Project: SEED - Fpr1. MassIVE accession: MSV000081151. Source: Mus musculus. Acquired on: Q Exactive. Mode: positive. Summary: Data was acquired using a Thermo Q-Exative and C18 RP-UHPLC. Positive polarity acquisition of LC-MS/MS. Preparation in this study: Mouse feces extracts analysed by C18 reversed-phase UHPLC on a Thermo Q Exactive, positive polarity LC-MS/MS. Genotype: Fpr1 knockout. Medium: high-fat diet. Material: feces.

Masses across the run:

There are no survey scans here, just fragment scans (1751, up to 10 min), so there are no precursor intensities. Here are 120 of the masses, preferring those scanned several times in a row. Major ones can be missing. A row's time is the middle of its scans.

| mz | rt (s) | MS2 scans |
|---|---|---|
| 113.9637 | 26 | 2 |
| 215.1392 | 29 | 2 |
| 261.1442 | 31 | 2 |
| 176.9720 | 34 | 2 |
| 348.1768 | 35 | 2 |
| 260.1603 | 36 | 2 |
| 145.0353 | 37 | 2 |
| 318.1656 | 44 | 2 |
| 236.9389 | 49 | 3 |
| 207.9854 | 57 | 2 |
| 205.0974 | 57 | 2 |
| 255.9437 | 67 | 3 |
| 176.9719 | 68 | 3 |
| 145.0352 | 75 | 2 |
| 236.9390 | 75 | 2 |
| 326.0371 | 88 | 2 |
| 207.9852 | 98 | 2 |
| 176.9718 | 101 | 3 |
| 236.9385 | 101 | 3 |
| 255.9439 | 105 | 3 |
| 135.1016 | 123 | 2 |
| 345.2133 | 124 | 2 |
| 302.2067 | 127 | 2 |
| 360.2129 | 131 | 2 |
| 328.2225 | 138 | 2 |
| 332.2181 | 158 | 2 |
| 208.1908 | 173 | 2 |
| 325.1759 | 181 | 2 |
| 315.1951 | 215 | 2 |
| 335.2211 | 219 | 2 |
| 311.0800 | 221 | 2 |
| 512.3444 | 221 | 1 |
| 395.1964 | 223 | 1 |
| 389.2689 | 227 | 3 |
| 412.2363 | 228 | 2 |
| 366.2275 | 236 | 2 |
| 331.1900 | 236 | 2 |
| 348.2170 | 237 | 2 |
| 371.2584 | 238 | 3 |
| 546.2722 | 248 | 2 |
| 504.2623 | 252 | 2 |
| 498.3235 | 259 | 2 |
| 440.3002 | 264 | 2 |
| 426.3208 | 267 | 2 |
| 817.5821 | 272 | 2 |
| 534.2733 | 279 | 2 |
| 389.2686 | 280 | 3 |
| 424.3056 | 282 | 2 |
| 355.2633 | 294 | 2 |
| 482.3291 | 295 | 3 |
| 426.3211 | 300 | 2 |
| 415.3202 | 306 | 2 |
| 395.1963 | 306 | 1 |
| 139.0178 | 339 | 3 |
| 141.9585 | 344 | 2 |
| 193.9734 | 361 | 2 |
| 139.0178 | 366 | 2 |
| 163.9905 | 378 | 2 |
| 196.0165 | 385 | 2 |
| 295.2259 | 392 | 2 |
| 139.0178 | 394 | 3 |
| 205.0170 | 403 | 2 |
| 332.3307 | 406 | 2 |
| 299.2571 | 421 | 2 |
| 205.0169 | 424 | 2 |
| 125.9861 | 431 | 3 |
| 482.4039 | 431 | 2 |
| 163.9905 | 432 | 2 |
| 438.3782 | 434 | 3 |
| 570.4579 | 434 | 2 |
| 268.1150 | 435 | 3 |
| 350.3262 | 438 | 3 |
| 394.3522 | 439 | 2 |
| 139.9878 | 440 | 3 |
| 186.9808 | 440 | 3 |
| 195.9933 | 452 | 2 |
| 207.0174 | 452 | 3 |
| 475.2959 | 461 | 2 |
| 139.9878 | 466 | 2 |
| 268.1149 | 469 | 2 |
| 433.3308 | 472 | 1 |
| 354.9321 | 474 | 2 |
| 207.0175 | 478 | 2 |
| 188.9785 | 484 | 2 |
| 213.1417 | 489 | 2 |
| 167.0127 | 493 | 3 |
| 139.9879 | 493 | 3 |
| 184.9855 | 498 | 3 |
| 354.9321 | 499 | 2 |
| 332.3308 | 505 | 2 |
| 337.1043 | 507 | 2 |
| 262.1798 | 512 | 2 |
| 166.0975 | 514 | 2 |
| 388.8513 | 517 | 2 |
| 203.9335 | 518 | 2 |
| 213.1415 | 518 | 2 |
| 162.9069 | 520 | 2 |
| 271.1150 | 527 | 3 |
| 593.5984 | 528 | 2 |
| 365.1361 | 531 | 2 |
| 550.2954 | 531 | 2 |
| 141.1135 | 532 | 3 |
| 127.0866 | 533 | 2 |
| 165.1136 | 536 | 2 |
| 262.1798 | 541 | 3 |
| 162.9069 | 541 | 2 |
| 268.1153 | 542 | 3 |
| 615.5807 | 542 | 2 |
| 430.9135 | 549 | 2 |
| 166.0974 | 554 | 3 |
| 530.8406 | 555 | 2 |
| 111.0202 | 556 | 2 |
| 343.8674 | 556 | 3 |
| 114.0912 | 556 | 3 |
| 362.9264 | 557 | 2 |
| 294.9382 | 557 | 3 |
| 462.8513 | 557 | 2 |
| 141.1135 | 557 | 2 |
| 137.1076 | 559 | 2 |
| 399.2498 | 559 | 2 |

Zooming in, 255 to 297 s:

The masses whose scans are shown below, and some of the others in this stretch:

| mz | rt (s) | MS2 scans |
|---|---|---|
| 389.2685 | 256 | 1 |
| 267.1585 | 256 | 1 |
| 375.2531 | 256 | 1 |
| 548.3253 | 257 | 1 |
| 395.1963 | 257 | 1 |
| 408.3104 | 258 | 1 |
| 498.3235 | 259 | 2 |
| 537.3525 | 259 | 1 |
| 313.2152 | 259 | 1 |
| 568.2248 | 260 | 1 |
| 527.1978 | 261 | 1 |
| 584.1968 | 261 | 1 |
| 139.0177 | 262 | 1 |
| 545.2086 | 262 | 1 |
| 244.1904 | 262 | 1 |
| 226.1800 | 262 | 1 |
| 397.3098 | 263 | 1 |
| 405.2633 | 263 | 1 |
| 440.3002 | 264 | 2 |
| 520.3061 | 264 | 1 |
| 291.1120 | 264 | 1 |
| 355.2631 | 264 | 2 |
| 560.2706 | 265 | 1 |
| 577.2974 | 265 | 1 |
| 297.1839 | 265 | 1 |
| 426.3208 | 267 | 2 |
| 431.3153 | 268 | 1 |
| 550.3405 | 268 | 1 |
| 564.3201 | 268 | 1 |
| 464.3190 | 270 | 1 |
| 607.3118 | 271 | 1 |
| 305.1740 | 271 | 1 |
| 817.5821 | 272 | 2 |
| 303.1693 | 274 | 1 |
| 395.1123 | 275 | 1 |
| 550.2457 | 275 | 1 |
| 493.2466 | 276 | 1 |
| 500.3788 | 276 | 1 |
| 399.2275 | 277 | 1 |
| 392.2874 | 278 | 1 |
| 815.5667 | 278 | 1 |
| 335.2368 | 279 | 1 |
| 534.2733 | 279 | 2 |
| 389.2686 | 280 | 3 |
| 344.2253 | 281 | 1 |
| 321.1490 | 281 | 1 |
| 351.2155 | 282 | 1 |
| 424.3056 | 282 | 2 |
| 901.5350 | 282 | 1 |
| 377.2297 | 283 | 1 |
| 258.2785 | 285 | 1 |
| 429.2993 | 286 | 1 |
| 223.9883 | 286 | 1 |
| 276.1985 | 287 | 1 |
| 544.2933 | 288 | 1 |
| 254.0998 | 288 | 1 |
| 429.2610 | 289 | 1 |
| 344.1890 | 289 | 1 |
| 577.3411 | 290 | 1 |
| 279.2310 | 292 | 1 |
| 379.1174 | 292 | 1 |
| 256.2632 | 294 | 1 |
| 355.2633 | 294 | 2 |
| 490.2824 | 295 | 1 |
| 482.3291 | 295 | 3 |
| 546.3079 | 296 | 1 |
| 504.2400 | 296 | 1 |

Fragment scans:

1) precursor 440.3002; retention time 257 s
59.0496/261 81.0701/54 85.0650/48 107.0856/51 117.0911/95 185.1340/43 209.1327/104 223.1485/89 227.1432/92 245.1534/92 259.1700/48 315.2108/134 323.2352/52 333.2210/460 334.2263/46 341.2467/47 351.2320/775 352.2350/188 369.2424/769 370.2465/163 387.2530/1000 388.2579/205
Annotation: Ion C24H42NO6+, likely [M+NH4]+ of C24H38O6; structure open. Likely class: Steroids and steroid derivatives.
Annotated peaks:
  59.0496: C3H7O+
  81.0701: C6H9+
  85.0650: C5H9O+
  107.0856: C8H11+
  117.0911: C6H13O2+
  209.1327: C16H17+
  223.1485: C17H19+
  227.1432: C16H19O+
  341.2467: C23H33O2+
  351.2320: C24H31O2+
  369.2424: C24H33O3+
  387.2530: C24H35O4+ loss of 2 H2O + NH3
Structure candidates for C24H38O6 [M+NH4]+, most likely first:
  CC(CCC(=O)O)C1CCC2C3C(=O)C(O)C4CC(O)CCC4(C)C3CC(O)C12C, p=0.15
  CC(CCC(=O)O)C1CCC2C3C(O)CC4CC(O)CCC4(C)C3C(=O)C(O)C12C, p=0.11
  CC(CCC(=O)O)C1CCC2C3C(O)CC4CC(=O)C(O)CC4(C)C3CC(O)C12C, p=0.05
  other, p=0.69

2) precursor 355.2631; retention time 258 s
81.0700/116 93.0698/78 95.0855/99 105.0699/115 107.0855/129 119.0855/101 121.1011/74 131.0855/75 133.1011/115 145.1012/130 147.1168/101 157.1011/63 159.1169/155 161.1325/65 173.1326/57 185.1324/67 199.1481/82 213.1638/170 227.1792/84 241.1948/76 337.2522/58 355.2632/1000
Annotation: Ion formula C24H35O2+; adduct and structure open. Likely class: Steroids and steroid derivatives. May be an in-source fragment.
Annotated peaks:
  81.0700: C6H9+
  93.0698: C7H9+
  95.0855: C7H11+
  105.0699: C8H9+
  107.0855: C8H11+
  119.0855: C9H11+
  121.1011: C9H13+
  131.0855: C10H11+
  133.1011: C10H13+
  145.1012: C11H13+
  147.1168: C11H15+
  157.1011: C12H13+
  159.1169: C12H15+
  161.1325: C12H17+
  173.1326: C13H17+
  185.1324: C14H17+
  199.1481: C15H19+
  213.1638: C16H21+
  227.1792: C17H23+
  241.1948: C18H25+
  337.2522: C24H33O+ loss of H2O
  355.2632: C24H35O2+ (precursor)

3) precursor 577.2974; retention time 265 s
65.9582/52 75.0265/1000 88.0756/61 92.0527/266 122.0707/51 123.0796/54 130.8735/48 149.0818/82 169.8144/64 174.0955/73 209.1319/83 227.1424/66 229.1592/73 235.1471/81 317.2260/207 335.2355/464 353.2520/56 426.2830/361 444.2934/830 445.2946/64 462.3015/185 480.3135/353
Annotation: Ion C27H49N2O7S2+, likely [M+NH4]+ of C27H45NO7S2; structure open. Likely class: Steroids and steroid derivatives.
Annotated peaks:
  75.0265: C3H7S+
  88.0756: C4H10NO+
  92.0527: C3H10NS+
  123.0796: C8H11O+
  149.0818: C6H13O4+
  174.0955: C8H16NOS+
  227.1424: C16H19O+
  229.1592: C16H21O+
  235.1471: C10H23N2O2S+
  335.2355: C16H35N2O3S+
  480.3135: C27H46NO4S+ loss of H3NO3S
Structure candidates for C27H45NO7S2 [M+NH4]+, most likely first:
  CSCCNC(=O)CCC(C)C1CCC2C3C(=O)CC4CC(OS(=O)(=O)O)CCC4(C)C3CC(O)C12C (in silico), p=0.20
  other, p=0.80

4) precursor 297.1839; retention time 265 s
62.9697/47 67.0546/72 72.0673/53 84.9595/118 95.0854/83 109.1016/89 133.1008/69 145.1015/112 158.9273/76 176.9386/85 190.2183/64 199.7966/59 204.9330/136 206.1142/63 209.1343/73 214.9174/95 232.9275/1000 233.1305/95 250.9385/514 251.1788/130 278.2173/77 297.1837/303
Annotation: Ion formula C20H25O2+; adduct and structure open. This scan alone may not settle the call. Much of the strong signal is not assigned to this ion.

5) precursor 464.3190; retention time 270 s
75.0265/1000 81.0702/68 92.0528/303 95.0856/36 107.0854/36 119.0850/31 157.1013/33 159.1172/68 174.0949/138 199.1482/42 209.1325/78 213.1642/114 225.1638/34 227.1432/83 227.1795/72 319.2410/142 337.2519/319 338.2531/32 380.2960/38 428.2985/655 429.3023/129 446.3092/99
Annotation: [M+H-H2O]+ of C27H47NO4S; best candidate, uncertain: CSCCNC(=O)CCC(C)C1CCC2C3C(O)CC4CC(O)CCC4(C)C3CC(O)C12C. Likely class: Steroids and steroid derivatives.
Annotated peaks:
  75.0265: C3H7S+
  81.0702: C6H9+
  92.0528: C3H10NS+
  159.1172: C12H15+
  174.0949: C8H16NOS+
  199.1482: C15H19+
  209.1325: C16H17+
  213.1642: C16H21+
  227.1432: C16H19O+
  227.1795: C17H23+
  319.2410: C24H31+
  337.2519: C24H33O+
  428.2985: C27H42NOS+ loss of 2 H2O
  446.3092: C27H44NO2S+ loss of H2O
Structure candidates for C27H47NO4S [M+H-H2O]+, most likely first:
  CSCCNC(=O)CCC(C)C1CCC2C3C(O)CC4CC(O)CCC4(C)C3CC(O)C12C, p=0.57
  CSCCNC(=O)CCC(C)C1CCC2C3C(O)C(O)C4CC(O)CCC4(C)C3CCC12C, p=0.09
  other, p=0.34

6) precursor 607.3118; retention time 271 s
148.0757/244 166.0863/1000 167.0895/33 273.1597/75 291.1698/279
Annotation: Tentative composition C33H43N4O7+. Likely class: Tetrapyrroles and derivatives.
Annotated peaks:
  148.0757: C9H10NO+
  166.0863: C9H12NO2+
  273.1597: C16H21N2O2+
  291.1698: C16H23N2O3+

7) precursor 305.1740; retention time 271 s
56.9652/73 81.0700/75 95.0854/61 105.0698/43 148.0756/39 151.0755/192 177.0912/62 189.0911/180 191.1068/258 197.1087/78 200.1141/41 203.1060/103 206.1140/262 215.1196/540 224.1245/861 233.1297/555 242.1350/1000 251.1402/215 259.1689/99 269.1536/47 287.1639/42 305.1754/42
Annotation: By mass alone: 95.0854 C7H11+, 81.0700 C6H9+.

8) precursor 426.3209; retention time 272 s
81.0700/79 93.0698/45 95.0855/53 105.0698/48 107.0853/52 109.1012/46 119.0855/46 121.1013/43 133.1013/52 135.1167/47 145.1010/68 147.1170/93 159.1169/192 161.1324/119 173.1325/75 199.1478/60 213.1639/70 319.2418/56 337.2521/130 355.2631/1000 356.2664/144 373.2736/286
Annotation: [M+NH4]+ of C24H40O5, probably Muricholic acid, CC(CCC(=O)O)C1CCC2C3C(O)C(O)C4CC(O)CCC4(C)C3CCC12C. Likely class: Steroids and steroid derivatives.
Annotated peaks:
  81.0700: C6H9+
  93.0698: C7H9+
  95.0855: C7H11+
  105.0698: C8H9+
  107.0853: C8H11+
  109.1012: C8H13+
  119.0855: C9H11+
  121.1013: C9H13+
  133.1013: C10H13+
  135.1167: C10H15+
  145.1010: C11H13+
  147.1170: C11H15+
  159.1169: C12H15+
  161.1324: C12H17+
  173.1325: C13H17+
  199.1478: C15H19+
  213.1639: C16H21+
  337.2521: C24H33O+
  355.2631: C24H35O2+
  373.2736: C24H37O3+ loss of 2 H2O + NH3
Structure candidates for C24H40O5 [M+NH4]+, most likely first:
  Muricholic acid, CC(CCC(=O)O)C1CCC2C3C(O)C(O)C4CC(O)CCC4(C)C3CCC12C, p=0.73
  CC(CCC(=O)O)C1CCC2C3C(O)CC4CC(O)CCC4(C)C3C(O)CC12C, p=0.05
  other, p=0.22

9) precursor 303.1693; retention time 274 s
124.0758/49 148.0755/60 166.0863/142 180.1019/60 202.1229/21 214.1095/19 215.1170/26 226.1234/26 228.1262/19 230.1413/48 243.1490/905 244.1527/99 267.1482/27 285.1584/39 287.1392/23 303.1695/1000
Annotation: Tentatively CCC1=C(C)C(=O)NC1=Cc1[nH]c(C)c(CCC(=O)O)c1C or a related isomer (C17H22N2O3, [M+H]+).
Annotated peaks:
  124.0758: C7H10NO+
  148.0755: C9H10NO+
  166.0863: C9H12NO2+
  180.1019: C10H14NO2+
  243.1490: C15H19N2O+ loss of C2H4O2
  303.1695: C17H23N2O3+ (precursor)
Structure candidates for C17H22N2O3 [M+H]+, most likely first:
  CCC1=C(C)C(=O)NC1=Cc1[nH]c(C)c(CCC(=O)O)c1C, p=0.15
  CCC1=C(CC)C(=Cc2[nH]cc(CCC(=O)O)c2C)NC1=O, p=0.05
  CCC1=C(C)C(=O)NC1=Cc1cc(C)c(CCCC(=O)O)[nH]1, p=0.04
  other, p=0.76

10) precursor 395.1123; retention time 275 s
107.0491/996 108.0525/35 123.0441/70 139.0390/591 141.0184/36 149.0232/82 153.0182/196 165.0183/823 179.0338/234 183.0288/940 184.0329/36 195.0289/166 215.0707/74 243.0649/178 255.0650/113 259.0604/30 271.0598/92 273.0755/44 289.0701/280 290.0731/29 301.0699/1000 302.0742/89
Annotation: Ion C22H19O7+, likely [M+H]+ of C22H18O7; structure open. Likely class: Diarylheptanoids.
Annotated peaks:
  107.0491: C7H7O+
  123.0441: C7H7O2+
  139.0390: C7H7O3+
  149.0232: C8H5O3+
  153.0182: C7H5O4+
  165.0183: C8H5O4+
  179.0338: C9H7O4+
  183.0288: C8H7O5+
  195.0289: C9H7O5+
  215.0707: C13H11O3+
  243.0649: C14H11O4+
  255.0650: C15H11O4+
  271.0598: C15H11O5+
  273.0755: C15H13O5+
  289.0701: C15H13O6+
  301.0699: C16H13O6+ loss of C6H6O
Structure candidates for C22H18O7 [M+H]+, most likely first:
  O=C1c2c(O)cc(O)c(Cc3ccccc3O)c2OC(c2ccc(O)cc2)C1O (in silico), p=0.11
  Gericudranin E, O=C1c2c(cc(O)c(Cc3ccc(O)cc3)c2O)OC(c2ccc(O)cc2)C1O, p=0.04
  O=C1c2c(cc(O)c(Cc3ccccc3O)c2O)OC(c2ccc(O)cc2)C1O (in silico), p=0.03
  other, p=0.82

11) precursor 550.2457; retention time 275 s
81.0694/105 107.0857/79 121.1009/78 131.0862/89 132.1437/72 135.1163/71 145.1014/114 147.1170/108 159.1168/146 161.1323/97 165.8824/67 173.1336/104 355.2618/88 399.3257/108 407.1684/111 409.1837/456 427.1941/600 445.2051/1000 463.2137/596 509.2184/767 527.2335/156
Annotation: By mass alone: 161.1323 C12H17+, 159.1168 C12H15+, 147.1170 C11H15+, 145.1014 C11H13+, 135.1163 C10H15+, 131.0862 C10H11+, 121.1009 C9H13+, 107.0857 C8H11+, 81.0694 C6H9+. Candidate ion formulas, none certain: C28H40NO8S+, score 0.50.

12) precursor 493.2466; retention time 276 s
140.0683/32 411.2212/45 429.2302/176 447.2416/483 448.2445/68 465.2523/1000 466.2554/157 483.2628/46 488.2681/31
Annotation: Losses from the precursor: CO to 465.2523, CH2O2 to 447.2416, CH2O2 + H2O to 429.2302.

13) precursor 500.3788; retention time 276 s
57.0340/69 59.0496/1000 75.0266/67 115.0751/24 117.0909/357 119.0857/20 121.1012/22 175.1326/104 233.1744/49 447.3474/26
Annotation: [M+NH4]+ of C24H50O9, probably PPG (8), CC(O)COC(C)COC(C)COC(C)COC(C)COC(C)COC(C)COC(C)CO. Likely class: Organooxygen compounds.
Annotated peaks:
  57.0340: C3H5O+
  59.0496: C3H7O+
  117.0909: C6H13O2+
  175.1326: C9H19O3+
  233.1744: C12H25O4+
Structure candidates for C24H50O9 [M+NH4]+, most likely first:
  PPG (8), CC(O)COC(C)COC(C)COC(C)COC(C)COC(C)COC(C)COC(C)CO, p=0.71
  CC(O)COC(C)COC(C)COC(C)COCC(C)OCC(C)OCC(C)OCC(C)O, p=0.06
  other, p=0.23

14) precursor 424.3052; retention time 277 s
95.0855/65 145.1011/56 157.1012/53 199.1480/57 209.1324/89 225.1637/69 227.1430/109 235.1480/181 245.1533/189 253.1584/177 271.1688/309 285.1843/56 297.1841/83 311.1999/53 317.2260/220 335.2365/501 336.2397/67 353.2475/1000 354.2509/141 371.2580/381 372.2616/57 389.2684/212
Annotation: [M+NH4]+ of C24H38O5; best candidate, uncertain: 7-Ketodeoxycholic acid, CC(CCC(=O)O)C1CCC2C3C(=O)CC4CC(O)CCC4(C)C3CC(O)C12C. Likely class: Steroids and steroid derivatives.
Annotated peaks:
  95.0855: C7H11+
  145.1011: C11H13+
  157.1012: C12H13+
  199.1480: C15H19+
  209.1324: C16H17+
  225.1637: C17H21+
  227.1430: C16H19O+
  311.1999: C21H27O2+
  335.2365: C24H31O+
  353.2475: C24H33O2+
  371.2580: C24H35O3+ loss of 2 H2O + NH3
  389.2684: C24H37O4+ loss of H2O + NH3
Structure candidates for C24H38O5 [M+NH4]+, most likely first:
  7-Ketodeoxycholic acid, CC(CCC(=O)O)C1CCC2C3C(=O)CC4CC(O)CCC4(C)C3CC(O)C12C, p=0.67
  other, p=0.33

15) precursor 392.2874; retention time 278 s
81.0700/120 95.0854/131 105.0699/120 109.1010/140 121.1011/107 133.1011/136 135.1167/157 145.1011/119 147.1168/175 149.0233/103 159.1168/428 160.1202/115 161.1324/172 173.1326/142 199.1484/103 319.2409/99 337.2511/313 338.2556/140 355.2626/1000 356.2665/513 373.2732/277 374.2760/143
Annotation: Ion C24H39O4+, likely [M+H]+ of C24H38O4; structure open. Likely class: Steroids and steroid derivatives. What was isolated is the M+1 isotope of that ion.

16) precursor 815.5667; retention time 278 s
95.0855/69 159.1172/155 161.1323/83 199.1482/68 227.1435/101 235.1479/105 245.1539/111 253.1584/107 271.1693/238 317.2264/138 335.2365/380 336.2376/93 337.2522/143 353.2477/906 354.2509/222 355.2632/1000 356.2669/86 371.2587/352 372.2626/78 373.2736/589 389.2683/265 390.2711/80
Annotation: By mass alone: 161.1323 C12H17+, 159.1172 C12H15+, 95.0855 C7H11+.

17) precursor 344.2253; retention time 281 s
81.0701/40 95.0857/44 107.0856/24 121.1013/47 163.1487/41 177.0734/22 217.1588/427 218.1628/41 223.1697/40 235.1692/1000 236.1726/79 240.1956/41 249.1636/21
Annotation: Candidate ion formulas, none certain: C18H34NO3S+, score 0.82. If right, neutral C18H33NO3S, [M+H]+. Assuming C18H34NO3S+: fragments: 240.1956 C14H26NO2+, 235.1692 C15H23O2+, 217.1588 C15H21O+, 163.1487 C12H19+, 121.1013 C9H13+, 95.0857 C7H11+.

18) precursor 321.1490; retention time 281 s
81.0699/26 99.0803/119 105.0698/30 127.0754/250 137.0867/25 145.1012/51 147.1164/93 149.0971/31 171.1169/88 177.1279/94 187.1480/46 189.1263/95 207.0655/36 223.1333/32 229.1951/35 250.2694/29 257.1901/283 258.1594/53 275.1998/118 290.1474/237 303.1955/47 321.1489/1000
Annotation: By mass alone: 171.1169 C13H15+, 147.1164 C11H15+, 145.1012 C11H13+, 127.0754 C7H11O2+, 105.0698 C8H9+, 99.0803 C6H11O+, 81.0699 C6H9+.

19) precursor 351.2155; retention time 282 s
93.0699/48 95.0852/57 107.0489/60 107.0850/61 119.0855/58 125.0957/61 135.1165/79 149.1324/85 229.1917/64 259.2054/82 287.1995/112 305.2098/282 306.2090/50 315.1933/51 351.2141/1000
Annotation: Losses from the precursor: CH2O2 to 305.2098, CH2O2 + H2O to 287.1995. By mass alone: 149.1324 C11H17+, 135.1165 C10H15+, 119.0855 C9H11+, 107.0850 C8H11+, 107.0489 C7H7O+, 95.0852 C7H11+, 93.0699 C7H9+.

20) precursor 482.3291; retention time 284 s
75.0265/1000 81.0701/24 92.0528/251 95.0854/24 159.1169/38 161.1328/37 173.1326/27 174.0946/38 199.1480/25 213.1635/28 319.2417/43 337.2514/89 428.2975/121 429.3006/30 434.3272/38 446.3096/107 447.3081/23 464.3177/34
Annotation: [M+H]+ of C27H47NO4S; best candidate, uncertain: CSCCNC(=O)CCC(C)C1CCC2C3C(O)C(O)C4CC(O)CCC4(C)C3CCC12C. Likely class: Steroids and steroid derivatives.
Annotated peaks:
  75.0265: C3H7S+
  92.0528: C3H10NS+
  319.2417: C24H31+
  337.2514: C24H33O+
  428.2975: C27H42NOS+ loss of 3 H2O
  446.3096: C27H44NO2S+ loss of 2 H2O
Structure candidates for C27H47NO4S [M+H]+, most likely first:
  CSCCNC(=O)CCC(C)C1CCC2C3C(O)C(O)C4CC(O)CCC4(C)C3CCC12C, p=0.58
  CSCCNC(=O)CCC(C)C1CCC2C3C(O)CC4CC(O)CCC4(C)C3CC(O)C12C, p=0.17
  other, p=0.25

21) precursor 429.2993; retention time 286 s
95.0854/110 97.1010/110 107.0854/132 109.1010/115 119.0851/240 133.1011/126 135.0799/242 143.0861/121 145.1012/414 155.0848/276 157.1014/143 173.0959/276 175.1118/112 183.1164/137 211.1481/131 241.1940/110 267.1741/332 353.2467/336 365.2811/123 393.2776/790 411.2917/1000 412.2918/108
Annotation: Ion formula C27H41O4+; adduct and structure open. Likely class: Steroids and steroid derivatives.
Annotated peaks:
  95.0854: C7H11+
  97.1010: C7H13+
  107.0854: C8H11+
  109.1010: C8H13+
  119.0851: C9H11+
  133.1011: C10H13+
  135.0799: C9H11O+
  143.0861: C11H11+
  145.1012: C11H13+
  155.0848: C12H11+
  157.1014: C12H13+
  173.0959: C12H13O+
  175.1118: C12H15O+
  183.1164: C14H15+
  211.1481: C16H19+
  267.1741: C19H23O+
  353.2467: C24H33O2+ loss of C3H8O2
  393.2776: C27H37O2+ loss of 2 H2O

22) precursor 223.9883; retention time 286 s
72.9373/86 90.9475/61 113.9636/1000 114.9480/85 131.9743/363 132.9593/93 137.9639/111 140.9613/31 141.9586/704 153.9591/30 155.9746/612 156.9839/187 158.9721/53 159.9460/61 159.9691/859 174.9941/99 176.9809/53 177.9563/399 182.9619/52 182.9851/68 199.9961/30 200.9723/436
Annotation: Reads as inorganic or metal-containing ion.

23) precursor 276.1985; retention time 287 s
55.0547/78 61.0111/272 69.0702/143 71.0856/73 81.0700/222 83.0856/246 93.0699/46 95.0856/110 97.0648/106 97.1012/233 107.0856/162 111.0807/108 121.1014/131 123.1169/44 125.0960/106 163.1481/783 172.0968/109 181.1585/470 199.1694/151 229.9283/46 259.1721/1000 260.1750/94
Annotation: Losses from the precursor: NH3 to 259.1721. Candidate ion formulas, none certain: C14H30NO2S+, score 0.79. If right, neutral C14H29NO2S, [M+H]+. Assuming C14H30NO2S+: peaks explained: 259.1721 C14H27O2S+, 199.1694 C12H23O2+, 181.1585 C12H21O+, 163.1481 C12H19+, 125.0960 C8H13O+, 123.1169 C9H15+, 121.1014 C9H13+, 111.0807 C7H11O+, 107.0856 C8H11+, 97.1012 C7H13+, 97.0648 C6H9O+, 95.0856 C7H11+, 93.0699 C7H9+, 83.0856 C6H11+, 81.0700 C6H9+, 71.0856 C5H11+, 69.0702 C5H9+, 61.0111 C2H5S+, 55.0547 C4H7+.

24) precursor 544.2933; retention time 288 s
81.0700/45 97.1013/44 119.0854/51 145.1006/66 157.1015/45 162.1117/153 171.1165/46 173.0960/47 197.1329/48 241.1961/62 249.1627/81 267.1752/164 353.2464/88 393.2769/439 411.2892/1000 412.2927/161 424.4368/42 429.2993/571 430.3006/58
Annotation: Ion formula C27H46NO8S+; adduct and structure open. This scan alone may not settle the call.

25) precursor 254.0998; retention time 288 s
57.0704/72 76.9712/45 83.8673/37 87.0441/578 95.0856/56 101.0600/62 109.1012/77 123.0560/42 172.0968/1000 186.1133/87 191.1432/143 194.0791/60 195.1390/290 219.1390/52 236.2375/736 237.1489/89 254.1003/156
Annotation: [M+Na]+ of C10H17NO5; best candidate, uncertain: 2-[acetyl(2-acetyloxyethyl)amino]ethyl acetate, CC(=O)OCCN(CCOC(C)=O)C(C)=O. This scan alone may not settle the call.
Annotated peaks:
  57.0704: C4H9+
  87.0441: C4H7O2+
  95.0856: C7H11+
  101.0600: C5H9O2+
  109.1012: C8H13+
  172.0968: C8H14NO3+ loss of C2H3NaO2
  186.1133: C9H16NO3+ loss of CHNaO2
  194.0791: C8H13NNaO3+ loss of C2H4O2
  254.1003: C10H17NNaO5+ (precursor)
Structure candidates for C10H17NO5 [M+Na]+, most likely first:
  2-[acetyl(2-acetyloxyethyl)amino]ethyl acetate, CC(=O)OCCN(CCOC(C)=O)C(C)=O, p=0.59
  other, p=0.41

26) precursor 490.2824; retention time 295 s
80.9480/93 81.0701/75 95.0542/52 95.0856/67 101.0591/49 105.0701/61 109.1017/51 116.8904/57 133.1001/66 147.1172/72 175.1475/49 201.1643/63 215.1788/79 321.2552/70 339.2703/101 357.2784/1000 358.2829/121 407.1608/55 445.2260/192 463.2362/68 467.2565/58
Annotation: Ion formula C24H44NO7S+; adduct and structure open. Much of the strong signal is not assigned to this ion.

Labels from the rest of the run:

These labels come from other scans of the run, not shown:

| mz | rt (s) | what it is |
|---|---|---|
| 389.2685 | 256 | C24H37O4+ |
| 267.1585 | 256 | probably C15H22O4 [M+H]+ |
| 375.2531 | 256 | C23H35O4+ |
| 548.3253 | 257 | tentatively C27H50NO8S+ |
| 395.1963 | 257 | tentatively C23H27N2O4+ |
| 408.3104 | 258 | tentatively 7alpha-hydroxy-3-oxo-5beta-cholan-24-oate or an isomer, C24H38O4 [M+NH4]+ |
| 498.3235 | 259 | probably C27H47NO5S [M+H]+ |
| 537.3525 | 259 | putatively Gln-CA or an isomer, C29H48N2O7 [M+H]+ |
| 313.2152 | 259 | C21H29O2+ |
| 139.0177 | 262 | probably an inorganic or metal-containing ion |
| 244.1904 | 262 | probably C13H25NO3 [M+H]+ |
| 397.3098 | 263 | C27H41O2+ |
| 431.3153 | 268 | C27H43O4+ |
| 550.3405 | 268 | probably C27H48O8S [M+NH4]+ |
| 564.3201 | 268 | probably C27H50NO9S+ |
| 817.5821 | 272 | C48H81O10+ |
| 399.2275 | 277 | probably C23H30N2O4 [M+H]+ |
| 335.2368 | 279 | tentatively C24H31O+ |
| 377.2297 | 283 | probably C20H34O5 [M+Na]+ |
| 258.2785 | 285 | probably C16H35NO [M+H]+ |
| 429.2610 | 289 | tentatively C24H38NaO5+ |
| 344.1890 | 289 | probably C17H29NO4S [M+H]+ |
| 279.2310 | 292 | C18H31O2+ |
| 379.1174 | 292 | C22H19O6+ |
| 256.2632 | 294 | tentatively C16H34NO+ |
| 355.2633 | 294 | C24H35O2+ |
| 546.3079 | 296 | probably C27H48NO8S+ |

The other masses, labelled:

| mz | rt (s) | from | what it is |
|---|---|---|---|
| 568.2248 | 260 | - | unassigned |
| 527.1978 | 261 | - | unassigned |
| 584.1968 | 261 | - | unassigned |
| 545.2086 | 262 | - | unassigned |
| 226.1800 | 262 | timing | probably [M+H-H2O]+ of the molecule that gives 244.1904 (C13H25NO3) |
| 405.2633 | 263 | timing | probably [M+H-H2O]+ of the molecule that gives 440.3002 (C24H38O6) |
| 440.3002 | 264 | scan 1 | probably C24H38O6 [M+NH4]+ |
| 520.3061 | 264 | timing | probably [M+Na]+ of the molecule that gives 498.3235 (C27H47NO5S) |
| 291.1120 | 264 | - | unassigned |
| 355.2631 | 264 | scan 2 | C24H35O2+ |
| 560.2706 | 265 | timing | probably [M+H]+ of the molecule that gives 577.2974 (C27H45NO7S2) |
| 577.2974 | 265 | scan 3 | probably C27H45NO7S2 [M+NH4]+ |
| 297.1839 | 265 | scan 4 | probably C20H25O2+ (the spectrum may be mixed) |
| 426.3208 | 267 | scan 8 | likely Muricholic acid, C24H40O5 [M+NH4]+ |
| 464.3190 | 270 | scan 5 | tentatively CSCCNC(=O)CCC(C)C1CCC2C3C(O)CC4CC(O)CCC4(C)C3CC(O)C12C, C27H47NO4S [M+H-H2O]+ |
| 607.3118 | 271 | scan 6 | tentatively C33H43N4O7+ |
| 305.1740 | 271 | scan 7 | unassigned |
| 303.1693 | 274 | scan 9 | tentatively CCC1=C(C)C(=O)NC1=Cc1[nH]c(C)c(CCC(=O)O)c1C or an isomer, C17H22N2O3 [M+H]+ |
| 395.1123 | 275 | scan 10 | probably C22H18O7 [M+H]+ |
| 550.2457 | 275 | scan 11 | unassigned |
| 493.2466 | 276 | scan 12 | unassigned |
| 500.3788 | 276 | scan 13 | likely PPG (8), C24H50O9 [M+NH4]+, usually a lab contaminant |
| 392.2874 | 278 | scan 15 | perhaps an isotope peak of C24H39O4+ |
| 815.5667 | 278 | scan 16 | unassigned |
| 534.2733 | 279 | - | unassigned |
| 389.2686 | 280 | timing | probably [M+H-H2O]+ of the molecule that gives 424.3056 (tentatively 7-Ketodeoxycholic acid) |
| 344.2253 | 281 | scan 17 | unassigned |
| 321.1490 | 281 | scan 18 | unassigned |
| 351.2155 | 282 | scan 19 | unassigned |
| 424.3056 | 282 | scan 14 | tentatively 7-Ketodeoxycholic acid, C24H38O5 [M+NH4]+ |
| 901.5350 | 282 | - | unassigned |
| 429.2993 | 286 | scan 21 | C27H41O4+ |
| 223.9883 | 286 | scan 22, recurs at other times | probably an inorganic or metal-containing ion (perhaps background, or a peak's tail) |
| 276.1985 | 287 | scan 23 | unassigned |
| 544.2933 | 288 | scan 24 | probably C27H46NO8S+ |
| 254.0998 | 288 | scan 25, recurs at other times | tentatively 2-[acetyl(2-acetyloxyethyl)amino]ethyl acetate, C10H17NO5 [M+Na]+, usually a lab contaminant (perhaps background, or a peak's tail) |
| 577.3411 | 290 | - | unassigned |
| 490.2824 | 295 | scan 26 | probably C24H44NO7S+ (the spectrum may be mixed) |
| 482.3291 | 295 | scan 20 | tentatively CSCCNC(=O)CCC(C)C1CCC2C3C(O)C(O)C4CC(O)CCC4(C)C3CCC12C, C27H47NO4S [M+H]+ |
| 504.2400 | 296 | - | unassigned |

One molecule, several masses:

- At 259 s, 2 masses probably come from one molecule, C27H47NO5S: 498.3235 [M+H]+ and 520.3061 [M+Na]+.
- At 262 s, 2 masses probably come from one molecule, C13H25NO3: 244.1904 [M+H]+ and 226.1800 [M+H-H2O]+.
- At 264 s, 2 masses probably come from one molecule, C24H38O6: 440.3002 [M+NH4]+ and 405.2633 [M+H-H2O]+.
- At 265 s, 2 masses probably come from one molecule, C27H45NO7S2: 577.2974 [M+NH4]+ and 560.2706 [M+H]+.
- At 282 s, 2 masses probably come from one molecule, tentatively 7-Ketodeoxycholic acid (C24H38O5): 424.3056 [M+NH4]+ and 389.2686 [M+H-H2O]+.